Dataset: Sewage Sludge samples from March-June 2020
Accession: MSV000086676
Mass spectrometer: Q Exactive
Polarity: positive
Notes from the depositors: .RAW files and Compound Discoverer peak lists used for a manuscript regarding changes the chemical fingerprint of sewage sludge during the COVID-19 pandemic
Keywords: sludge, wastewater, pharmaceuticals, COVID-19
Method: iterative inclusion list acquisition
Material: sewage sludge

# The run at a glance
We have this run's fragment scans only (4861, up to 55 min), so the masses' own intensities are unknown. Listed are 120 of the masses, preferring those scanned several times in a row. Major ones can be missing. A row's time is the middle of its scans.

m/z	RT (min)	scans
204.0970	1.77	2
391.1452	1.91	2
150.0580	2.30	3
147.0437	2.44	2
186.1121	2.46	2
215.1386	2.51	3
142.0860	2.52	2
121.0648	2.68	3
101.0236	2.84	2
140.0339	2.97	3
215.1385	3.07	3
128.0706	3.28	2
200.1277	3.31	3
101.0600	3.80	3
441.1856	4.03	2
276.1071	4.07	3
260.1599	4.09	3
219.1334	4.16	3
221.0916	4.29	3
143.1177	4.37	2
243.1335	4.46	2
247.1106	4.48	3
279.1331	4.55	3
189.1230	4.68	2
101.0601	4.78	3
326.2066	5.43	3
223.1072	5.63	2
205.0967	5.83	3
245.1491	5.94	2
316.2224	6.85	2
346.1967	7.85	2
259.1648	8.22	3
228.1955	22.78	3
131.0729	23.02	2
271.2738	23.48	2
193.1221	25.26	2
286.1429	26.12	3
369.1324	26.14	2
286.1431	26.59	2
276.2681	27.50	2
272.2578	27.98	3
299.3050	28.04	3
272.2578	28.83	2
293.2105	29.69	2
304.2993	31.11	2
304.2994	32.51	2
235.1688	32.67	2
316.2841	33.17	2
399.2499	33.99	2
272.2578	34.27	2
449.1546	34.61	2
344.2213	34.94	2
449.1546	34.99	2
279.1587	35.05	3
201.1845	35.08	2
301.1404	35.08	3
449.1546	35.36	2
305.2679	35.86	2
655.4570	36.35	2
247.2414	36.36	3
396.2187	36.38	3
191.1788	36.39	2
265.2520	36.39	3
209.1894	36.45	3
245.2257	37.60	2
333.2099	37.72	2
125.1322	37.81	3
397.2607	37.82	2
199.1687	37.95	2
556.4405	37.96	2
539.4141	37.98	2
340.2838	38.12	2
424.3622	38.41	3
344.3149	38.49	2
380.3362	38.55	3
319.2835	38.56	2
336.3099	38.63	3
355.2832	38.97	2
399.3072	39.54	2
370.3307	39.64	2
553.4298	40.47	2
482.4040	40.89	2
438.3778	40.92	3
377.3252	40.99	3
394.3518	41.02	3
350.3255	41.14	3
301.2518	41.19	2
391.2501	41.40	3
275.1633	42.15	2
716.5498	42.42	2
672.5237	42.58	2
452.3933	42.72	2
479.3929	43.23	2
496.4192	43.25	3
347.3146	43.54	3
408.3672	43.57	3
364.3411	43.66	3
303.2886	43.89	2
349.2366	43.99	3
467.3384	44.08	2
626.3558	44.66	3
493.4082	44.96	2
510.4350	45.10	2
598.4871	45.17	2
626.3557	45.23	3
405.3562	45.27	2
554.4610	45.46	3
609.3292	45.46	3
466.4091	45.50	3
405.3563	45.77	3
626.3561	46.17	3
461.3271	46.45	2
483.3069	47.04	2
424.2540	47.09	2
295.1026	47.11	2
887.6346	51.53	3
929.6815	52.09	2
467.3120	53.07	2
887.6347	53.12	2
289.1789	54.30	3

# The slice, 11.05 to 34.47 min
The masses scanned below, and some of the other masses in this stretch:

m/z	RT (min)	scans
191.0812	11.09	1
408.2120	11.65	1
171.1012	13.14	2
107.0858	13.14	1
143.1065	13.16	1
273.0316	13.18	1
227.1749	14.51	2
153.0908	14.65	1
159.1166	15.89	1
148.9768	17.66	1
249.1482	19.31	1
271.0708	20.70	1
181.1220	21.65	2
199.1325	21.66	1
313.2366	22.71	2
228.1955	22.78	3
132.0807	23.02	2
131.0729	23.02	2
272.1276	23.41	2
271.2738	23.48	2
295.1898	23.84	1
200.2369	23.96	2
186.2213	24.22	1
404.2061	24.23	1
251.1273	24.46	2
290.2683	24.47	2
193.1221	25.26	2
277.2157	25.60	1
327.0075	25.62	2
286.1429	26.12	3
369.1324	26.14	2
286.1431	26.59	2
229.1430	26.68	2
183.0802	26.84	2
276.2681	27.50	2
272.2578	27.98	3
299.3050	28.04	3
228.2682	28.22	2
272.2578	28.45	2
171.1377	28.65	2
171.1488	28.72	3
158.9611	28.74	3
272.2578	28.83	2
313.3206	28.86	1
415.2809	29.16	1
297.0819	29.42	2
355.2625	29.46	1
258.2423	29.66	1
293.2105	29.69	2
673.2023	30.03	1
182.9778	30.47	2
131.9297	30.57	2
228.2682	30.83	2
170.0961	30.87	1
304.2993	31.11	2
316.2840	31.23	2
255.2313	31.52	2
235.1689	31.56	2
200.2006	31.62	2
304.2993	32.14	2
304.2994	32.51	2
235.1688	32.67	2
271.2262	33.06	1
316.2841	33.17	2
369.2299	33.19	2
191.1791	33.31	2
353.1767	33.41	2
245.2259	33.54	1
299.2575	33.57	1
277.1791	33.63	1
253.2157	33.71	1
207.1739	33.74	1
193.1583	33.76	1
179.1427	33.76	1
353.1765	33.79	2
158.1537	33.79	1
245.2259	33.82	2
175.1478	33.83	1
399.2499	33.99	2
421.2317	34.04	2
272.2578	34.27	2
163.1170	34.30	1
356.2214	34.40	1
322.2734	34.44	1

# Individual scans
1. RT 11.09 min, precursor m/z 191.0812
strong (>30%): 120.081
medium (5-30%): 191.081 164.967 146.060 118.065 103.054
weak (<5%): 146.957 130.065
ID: Peaks explained: 120.081 C8H10N+, 118.065 C8H8N+, 103.054 C8H7+. Likely formula C10H10N2O2 ([M+H]+, ion C10H11N2O2+).
Ranked candidates for C10H10N2O2 [M+H]+: 36% 5-benzylhydantoin, O=C1NC(=O)C(Cc2ccccc2)N1; 64% not listed

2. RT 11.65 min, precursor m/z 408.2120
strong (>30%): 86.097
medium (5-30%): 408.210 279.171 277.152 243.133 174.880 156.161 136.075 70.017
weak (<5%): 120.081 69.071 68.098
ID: Peaks explained: 279.171 C15H23N2O3+, 136.075 C8H10NO+, 120.081 C8H10N+, 86.097 C5H12N+. Likely formula C20H29N3O6 ([M+H]+, ion C20H30N3O6+). Likely class: Carboxylic acids and derivatives.
Ranked candidates for C20H29N3O6 [M+H]+: 20% CC(C)CC(NC(=O)CCC(N)C(=O)O)C(=O)NC(Cc1ccccc1)C(=O)O (in silico); 12% CCC(C)C(NC(=O)CCC(N)C(=O)O)C(=O)NC(Cc1ccccc1)C(=O)O; 68% not listed

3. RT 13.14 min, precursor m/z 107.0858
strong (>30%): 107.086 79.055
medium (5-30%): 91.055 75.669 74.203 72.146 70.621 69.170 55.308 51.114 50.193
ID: Losses from the precursor: C2H4 to 79.055. Ion formula C8H11+; adduct and structure open.

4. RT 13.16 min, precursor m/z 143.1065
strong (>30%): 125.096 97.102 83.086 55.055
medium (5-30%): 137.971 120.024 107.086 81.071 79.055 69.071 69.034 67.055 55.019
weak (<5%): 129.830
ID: Losses from the precursor: H2O to 125.096, 2 H2O to 107.086, CH2O2 to 97.102, C2H4O2 to 83.086. [M+H]+ of C8H14O2; best candidate, uncertain: gamma-Octanolactone, CCCCC1CCC(=O)O1.
Ranked candidates for C8H14O2 [M+H]+: 50% gamma-Octanolactone, CCCCC1CCC(=O)O1; 17% CCCC1CCCC(=O)O1; 33% not listed

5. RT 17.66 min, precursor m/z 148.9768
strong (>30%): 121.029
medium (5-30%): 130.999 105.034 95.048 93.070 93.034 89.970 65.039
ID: Unassigned.

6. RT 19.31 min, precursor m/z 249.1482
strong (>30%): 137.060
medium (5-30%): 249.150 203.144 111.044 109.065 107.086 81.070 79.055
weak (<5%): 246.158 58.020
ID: Ion formula C15H21O3+; adduct and structure open.

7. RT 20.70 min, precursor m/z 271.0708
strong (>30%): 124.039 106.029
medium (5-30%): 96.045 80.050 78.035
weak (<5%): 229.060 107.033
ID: Peaks explained: 124.039 C6H6NO2+, 106.029 C6H4NO+, 96.045 C5H6NO+, 78.035 C5H4N+. Ion C14H11N2O4+; neutral C14H10N2O4, RDBE 11; structure open.

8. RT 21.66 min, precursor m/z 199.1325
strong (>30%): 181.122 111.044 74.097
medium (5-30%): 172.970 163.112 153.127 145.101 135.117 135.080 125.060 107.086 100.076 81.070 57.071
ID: Likely formula C11H18O3 ([M+H]+, ion C11H19O3+).

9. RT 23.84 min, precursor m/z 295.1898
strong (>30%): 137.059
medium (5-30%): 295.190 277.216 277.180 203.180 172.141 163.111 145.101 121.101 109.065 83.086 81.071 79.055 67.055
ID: Losses from the precursor: H2O to 277.180. Likely formula C17H26O4 ([M+H]+, ion C17H27O4+).

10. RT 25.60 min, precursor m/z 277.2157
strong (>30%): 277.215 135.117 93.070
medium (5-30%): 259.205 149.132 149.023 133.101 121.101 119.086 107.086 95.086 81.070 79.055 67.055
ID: Losses from the precursor: H2O to 259.205. By mass alone: 107.086 C8H11+, 95.086 C7H11+, 93.070 C7H9+, 81.070 C6H9+, 79.055 C6H7+.

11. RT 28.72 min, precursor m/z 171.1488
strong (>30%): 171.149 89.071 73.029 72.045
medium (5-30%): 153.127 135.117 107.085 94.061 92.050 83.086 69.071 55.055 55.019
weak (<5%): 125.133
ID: Likely formula C9H18N2O ([M+H]+, ion C9H19N2O+).
Ranked candidates for C9H18N2O [M+H]+: 17% 3-Cyclohexyl-1,1-dimethylurea, CN(C)C(=O)NC1CCCCC1; 83% not listed

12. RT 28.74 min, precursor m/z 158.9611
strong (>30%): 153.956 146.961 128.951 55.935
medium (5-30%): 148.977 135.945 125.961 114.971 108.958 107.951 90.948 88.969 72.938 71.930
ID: Reads as inorganic or metal-containing ion.

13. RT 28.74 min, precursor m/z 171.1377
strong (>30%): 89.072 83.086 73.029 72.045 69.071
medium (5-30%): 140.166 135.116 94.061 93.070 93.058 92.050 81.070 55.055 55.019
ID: Losses from the precursor: 2 H2O to 135.116. Assigned ions: 93.070 C7H9+, 83.086 C6H11+, 73.029 C3H5O2+, 69.071 C5H9+. Ion formula C10H19O2+; adduct and structure open.

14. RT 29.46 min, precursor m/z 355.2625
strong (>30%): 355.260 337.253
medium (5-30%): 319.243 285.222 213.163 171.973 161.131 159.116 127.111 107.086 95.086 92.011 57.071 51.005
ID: Losses from the precursor: H2O to 337.253, 2 H2O to 319.243. By mass alone: 107.086 C8H11+, 95.086 C7H11+.

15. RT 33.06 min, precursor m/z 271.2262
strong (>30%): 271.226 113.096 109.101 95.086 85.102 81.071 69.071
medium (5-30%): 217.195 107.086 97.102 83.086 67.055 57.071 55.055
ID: Fragments: 113.096 C7H13O+, 109.101 C8H13+, 95.086 C7H11+, 85.102 C6H13+, 81.071 C6H9+, 69.071 C5H9+. Likely formula C16H30O3 ([M+H]+, ion C16H31O3+).

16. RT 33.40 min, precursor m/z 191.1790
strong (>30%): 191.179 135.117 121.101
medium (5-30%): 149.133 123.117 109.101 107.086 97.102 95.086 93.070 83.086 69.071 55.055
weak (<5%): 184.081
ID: Fragments: 135.117 C10H15+, 121.101 C9H13+, 109.101 C8H13+, 107.086 C8H11+, 83.086 C6H11+, 69.071 C5H9+. Ion formula C14H23+; adduct and structure open.

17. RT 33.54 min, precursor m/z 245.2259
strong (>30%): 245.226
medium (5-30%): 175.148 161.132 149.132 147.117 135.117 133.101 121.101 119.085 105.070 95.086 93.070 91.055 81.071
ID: Fragment formulas: 161.132 C12H17+, 147.117 C11H15+, 133.101 C10H13+, 81.071 C6H9+. Ion formula C18H29+; adduct and structure open.
Ranked candidates for C18H30O [M+H-H2O]+: 27% octadeca-7,9,12,15-tetraen-6-ol, CCC=CCC=CCC=CC=CC(O)CCCCC; 6% octadeca-3,6,10,12-tetraen-9-ol, CCC=CCC=CCC(O)C=CC=CCCCCC; 4% octadeca-4,6,9,12-tetraen-3-ol, CCCCCC=CCC=CCC=CC=CC(O)CC; 63% not listed

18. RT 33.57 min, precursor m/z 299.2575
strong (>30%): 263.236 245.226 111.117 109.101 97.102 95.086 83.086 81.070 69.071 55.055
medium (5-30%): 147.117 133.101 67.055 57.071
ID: Ion formula C18H35O3+; adduct and structure open.

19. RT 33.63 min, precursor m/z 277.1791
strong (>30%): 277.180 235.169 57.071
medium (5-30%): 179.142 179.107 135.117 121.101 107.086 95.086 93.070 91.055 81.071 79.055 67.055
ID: Assigned ions: 235.169 C15H23O2+, 93.070 C7H9+, 57.071 C4H9+. Ion formula C17H25O3+; adduct and structure open.

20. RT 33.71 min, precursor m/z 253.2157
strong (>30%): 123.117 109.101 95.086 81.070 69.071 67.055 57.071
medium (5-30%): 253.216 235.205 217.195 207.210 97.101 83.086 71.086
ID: Ion formula C16H29O2+; adduct and structure open.

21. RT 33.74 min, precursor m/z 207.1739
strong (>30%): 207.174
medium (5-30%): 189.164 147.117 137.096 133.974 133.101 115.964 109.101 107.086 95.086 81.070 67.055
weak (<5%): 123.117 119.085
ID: Losses from the precursor: H2O to 189.164. Likely formula C14H22O ([M+H]+, ion C14H23O+).

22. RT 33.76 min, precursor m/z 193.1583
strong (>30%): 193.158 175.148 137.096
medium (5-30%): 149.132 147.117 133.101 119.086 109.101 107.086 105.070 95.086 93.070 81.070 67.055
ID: Assigned product ions: 175.148 C13H19+, 137.096 C9H13O+, 109.101 C8H13+, 95.086 C7H11+. Ion formula C13H21O+; adduct and structure open.
Ranked candidates: 15% Ionone, CC(=O)C=CC1C(C)=CCCC1(C)C as [M+H]+; 4% 2-(3-hydroxy-3-methylbutyl)-4,4-dimethylcyclohex-2-en-1-one, CC(C)(O)CCC1=CC(C)(C)CCC1=O as [M+H-H2O]+; 3% 2-butyl-4,4-dimethyl-6-methylidenecyclohex-2-en-1-one, C=C1CC(C)(C)C=C(CCCC)C1=O as [M+H]+; 78% not listed

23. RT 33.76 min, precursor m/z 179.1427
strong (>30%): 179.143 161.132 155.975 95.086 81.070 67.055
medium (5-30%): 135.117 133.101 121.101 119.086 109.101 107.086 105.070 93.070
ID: Fragment formulas: 161.132 C12H17+, 95.086 C7H11+, 81.070 C6H9+, 67.055 C5H7+. Ion formula C12H19O+; adduct and structure open.

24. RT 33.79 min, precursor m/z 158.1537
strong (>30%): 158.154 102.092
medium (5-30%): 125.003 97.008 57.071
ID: Assigned ions: 102.092 C5H12NO+, 57.071 C4H9+. Likely formula C9H19NO ([M+H]+, ion C9H20NO+).
Ranked candidates for C9H19NO [M+H]+: 7% N,N-dibutylformamide, CCCCN(C=O)CCCC; 3% N-tert-butyl-2,2-dimethylpropanamide, CC(C)(C)NC(=O)C(C)(C)C; 90% not listed

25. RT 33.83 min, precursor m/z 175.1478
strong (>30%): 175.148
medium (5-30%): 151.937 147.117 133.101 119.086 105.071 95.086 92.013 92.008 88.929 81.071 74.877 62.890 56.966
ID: Peaks explained: 147.117 C11H15+, 133.101 C10H13+, 119.086 C9H11+, 105.071 C8H9+. Ion formula C13H19+; adduct and structure open.

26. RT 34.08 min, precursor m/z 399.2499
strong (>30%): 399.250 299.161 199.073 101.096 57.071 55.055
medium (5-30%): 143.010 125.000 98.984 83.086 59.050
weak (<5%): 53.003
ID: C18H39O7P, seen as [M+H]+; assigned to Tri(butoxyethyl)phosphate, CCCCOCCOP(=O)(OCCOCCCC)OCCOCCCC.
Ranked candidates for C18H39O7P [M+H]+: 97% Tri(butoxyethyl)phosphate, CCCCOCCOP(=O)(OCCOCCCC)OCCOCCCC; 3% not listed

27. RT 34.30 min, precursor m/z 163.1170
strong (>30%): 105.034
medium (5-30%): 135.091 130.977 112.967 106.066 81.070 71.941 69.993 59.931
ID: Not annotated.

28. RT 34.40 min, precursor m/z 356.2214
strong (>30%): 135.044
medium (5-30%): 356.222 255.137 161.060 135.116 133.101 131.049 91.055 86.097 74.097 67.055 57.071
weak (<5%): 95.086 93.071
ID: Fragment formulas: 135.044 C8H7O2+, 131.049 C9H7O+. Ion formula C22H30NO3+; adduct and structure open. Likely class: Benzodioxoles.

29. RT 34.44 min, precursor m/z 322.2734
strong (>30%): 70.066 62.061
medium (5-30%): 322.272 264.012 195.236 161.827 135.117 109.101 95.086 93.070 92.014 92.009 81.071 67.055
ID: Fragments are those of a N-acylethanolamine. Mass fits NAE 18:3, C20H35NO2, as [M+H]+.

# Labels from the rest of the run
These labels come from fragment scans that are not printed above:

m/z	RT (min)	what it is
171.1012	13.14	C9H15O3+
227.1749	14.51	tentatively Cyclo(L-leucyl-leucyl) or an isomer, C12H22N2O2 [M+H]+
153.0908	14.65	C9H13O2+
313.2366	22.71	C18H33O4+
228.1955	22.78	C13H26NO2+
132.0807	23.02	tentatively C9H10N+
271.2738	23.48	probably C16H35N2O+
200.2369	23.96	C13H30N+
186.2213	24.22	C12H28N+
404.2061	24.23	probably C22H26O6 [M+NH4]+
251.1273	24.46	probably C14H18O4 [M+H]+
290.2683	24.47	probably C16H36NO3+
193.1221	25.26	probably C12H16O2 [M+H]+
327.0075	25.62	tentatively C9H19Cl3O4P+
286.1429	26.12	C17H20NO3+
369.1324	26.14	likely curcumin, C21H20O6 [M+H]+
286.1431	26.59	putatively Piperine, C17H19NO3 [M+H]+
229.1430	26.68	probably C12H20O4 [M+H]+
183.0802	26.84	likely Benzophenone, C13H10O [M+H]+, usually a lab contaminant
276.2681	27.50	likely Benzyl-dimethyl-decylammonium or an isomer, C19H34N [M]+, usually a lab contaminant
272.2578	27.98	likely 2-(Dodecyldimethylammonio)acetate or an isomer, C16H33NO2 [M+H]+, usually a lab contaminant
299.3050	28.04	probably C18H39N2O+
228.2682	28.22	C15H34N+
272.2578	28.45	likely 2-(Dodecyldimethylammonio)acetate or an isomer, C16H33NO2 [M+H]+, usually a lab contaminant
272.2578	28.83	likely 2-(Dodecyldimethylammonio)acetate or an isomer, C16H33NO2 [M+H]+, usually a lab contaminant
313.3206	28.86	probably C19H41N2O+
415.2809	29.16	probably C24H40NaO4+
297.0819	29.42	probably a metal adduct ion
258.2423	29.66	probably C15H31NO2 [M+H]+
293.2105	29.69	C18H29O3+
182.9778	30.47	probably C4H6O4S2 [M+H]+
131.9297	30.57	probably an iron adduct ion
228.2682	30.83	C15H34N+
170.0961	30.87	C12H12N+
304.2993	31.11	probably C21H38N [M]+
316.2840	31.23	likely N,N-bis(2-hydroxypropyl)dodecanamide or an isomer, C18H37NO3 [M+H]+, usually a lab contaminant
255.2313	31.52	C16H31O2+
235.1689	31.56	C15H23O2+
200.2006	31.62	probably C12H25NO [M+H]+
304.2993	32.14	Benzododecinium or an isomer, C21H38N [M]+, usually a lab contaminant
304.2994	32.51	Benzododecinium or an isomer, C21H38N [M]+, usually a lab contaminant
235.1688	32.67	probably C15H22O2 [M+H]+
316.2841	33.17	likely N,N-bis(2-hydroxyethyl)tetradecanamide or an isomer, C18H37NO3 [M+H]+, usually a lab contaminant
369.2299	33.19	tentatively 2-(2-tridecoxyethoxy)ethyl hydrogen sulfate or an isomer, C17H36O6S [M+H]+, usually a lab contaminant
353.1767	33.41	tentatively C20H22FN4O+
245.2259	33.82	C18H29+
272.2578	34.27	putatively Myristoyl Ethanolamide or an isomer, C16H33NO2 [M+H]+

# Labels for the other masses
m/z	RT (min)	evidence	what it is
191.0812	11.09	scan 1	probably C10H10N2O2 [M+H]+
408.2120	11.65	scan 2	probably C20H29N3O6 [M+H]+
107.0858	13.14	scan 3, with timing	probably [M+H-2H2O]+ of the molecule that gives 143.1065 (tentatively gamma-Octanolactone)
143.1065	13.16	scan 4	tentatively gamma-Octanolactone, C8H14O2 [M+H]+
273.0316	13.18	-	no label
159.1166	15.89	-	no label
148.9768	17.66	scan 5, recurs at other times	no label (perhaps background, or a peak's tail)
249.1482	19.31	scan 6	C15H21O3+
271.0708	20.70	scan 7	C14H11N2O4+
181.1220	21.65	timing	probably [M+H-H2O]+ of the molecule that gives 199.1325 (C11H18O3)
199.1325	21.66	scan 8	probably C11H18O3 [M+H]+
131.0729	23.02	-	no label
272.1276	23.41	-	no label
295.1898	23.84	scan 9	probably C17H26O4 [M+H]+
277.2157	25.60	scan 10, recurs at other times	no label (perhaps background, or a peak's tail)
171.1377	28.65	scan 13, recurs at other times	probably C10H19O2+ (perhaps background, or a peak's tail)
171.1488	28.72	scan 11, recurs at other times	probably C9H18N2O [M+H]+ (perhaps background, or a peak's tail)
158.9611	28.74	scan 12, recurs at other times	probably an inorganic or metal-containing ion (perhaps background, or a peak's tail)
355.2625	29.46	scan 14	no label
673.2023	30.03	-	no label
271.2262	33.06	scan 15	probably C16H30O3 [M+H]+
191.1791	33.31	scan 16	C14H23+
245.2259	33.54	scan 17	C18H29+
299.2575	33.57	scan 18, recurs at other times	C18H35O3+ (perhaps background, or a peak's tail)
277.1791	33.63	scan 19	C17H25O3+
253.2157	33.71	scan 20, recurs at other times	C16H29O2+ (perhaps background, or a peak's tail)
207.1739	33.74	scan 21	probably C14H22O [M+H]+
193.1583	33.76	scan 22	C13H21O+
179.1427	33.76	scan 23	C12H19O+
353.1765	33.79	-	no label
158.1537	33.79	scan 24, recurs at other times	probably C9H19NO [M+H]+ (perhaps background, or a peak's tail)
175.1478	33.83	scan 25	C13H19+
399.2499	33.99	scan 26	Tri(butoxyethyl)phosphate, C18H39O7P [M+H]+, usually a lab contaminant
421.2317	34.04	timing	probably [M+Na]+ of the molecule that gives 399.2499 (Tri(butoxyethyl)phosphate), usually a lab contaminant
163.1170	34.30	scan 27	no label
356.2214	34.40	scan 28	C22H30NO3+
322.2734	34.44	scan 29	NAE 18:3, C20H35NO2 [M+H]+

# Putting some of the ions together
- At 13.16 min, 2 masses probably come from one molecule, tentatively gamma-Octanolactone (C8H14O2): 143.1065 [M+H]+ and 107.0858 [M+H-2H2O]+.
- At 21.66 min, 2 masses probably come from one molecule, C11H18O3: 199.1325 [M+H]+ and 181.1220 [M+H-H2O]+.
- At 33.99 min, 2 masses probably come from one molecule, Tri(butoxyethyl)phosphate (C18H39O7P), usually a lab contaminant: 399.2499 [M+H]+ and 421.2317 [M+Na]+.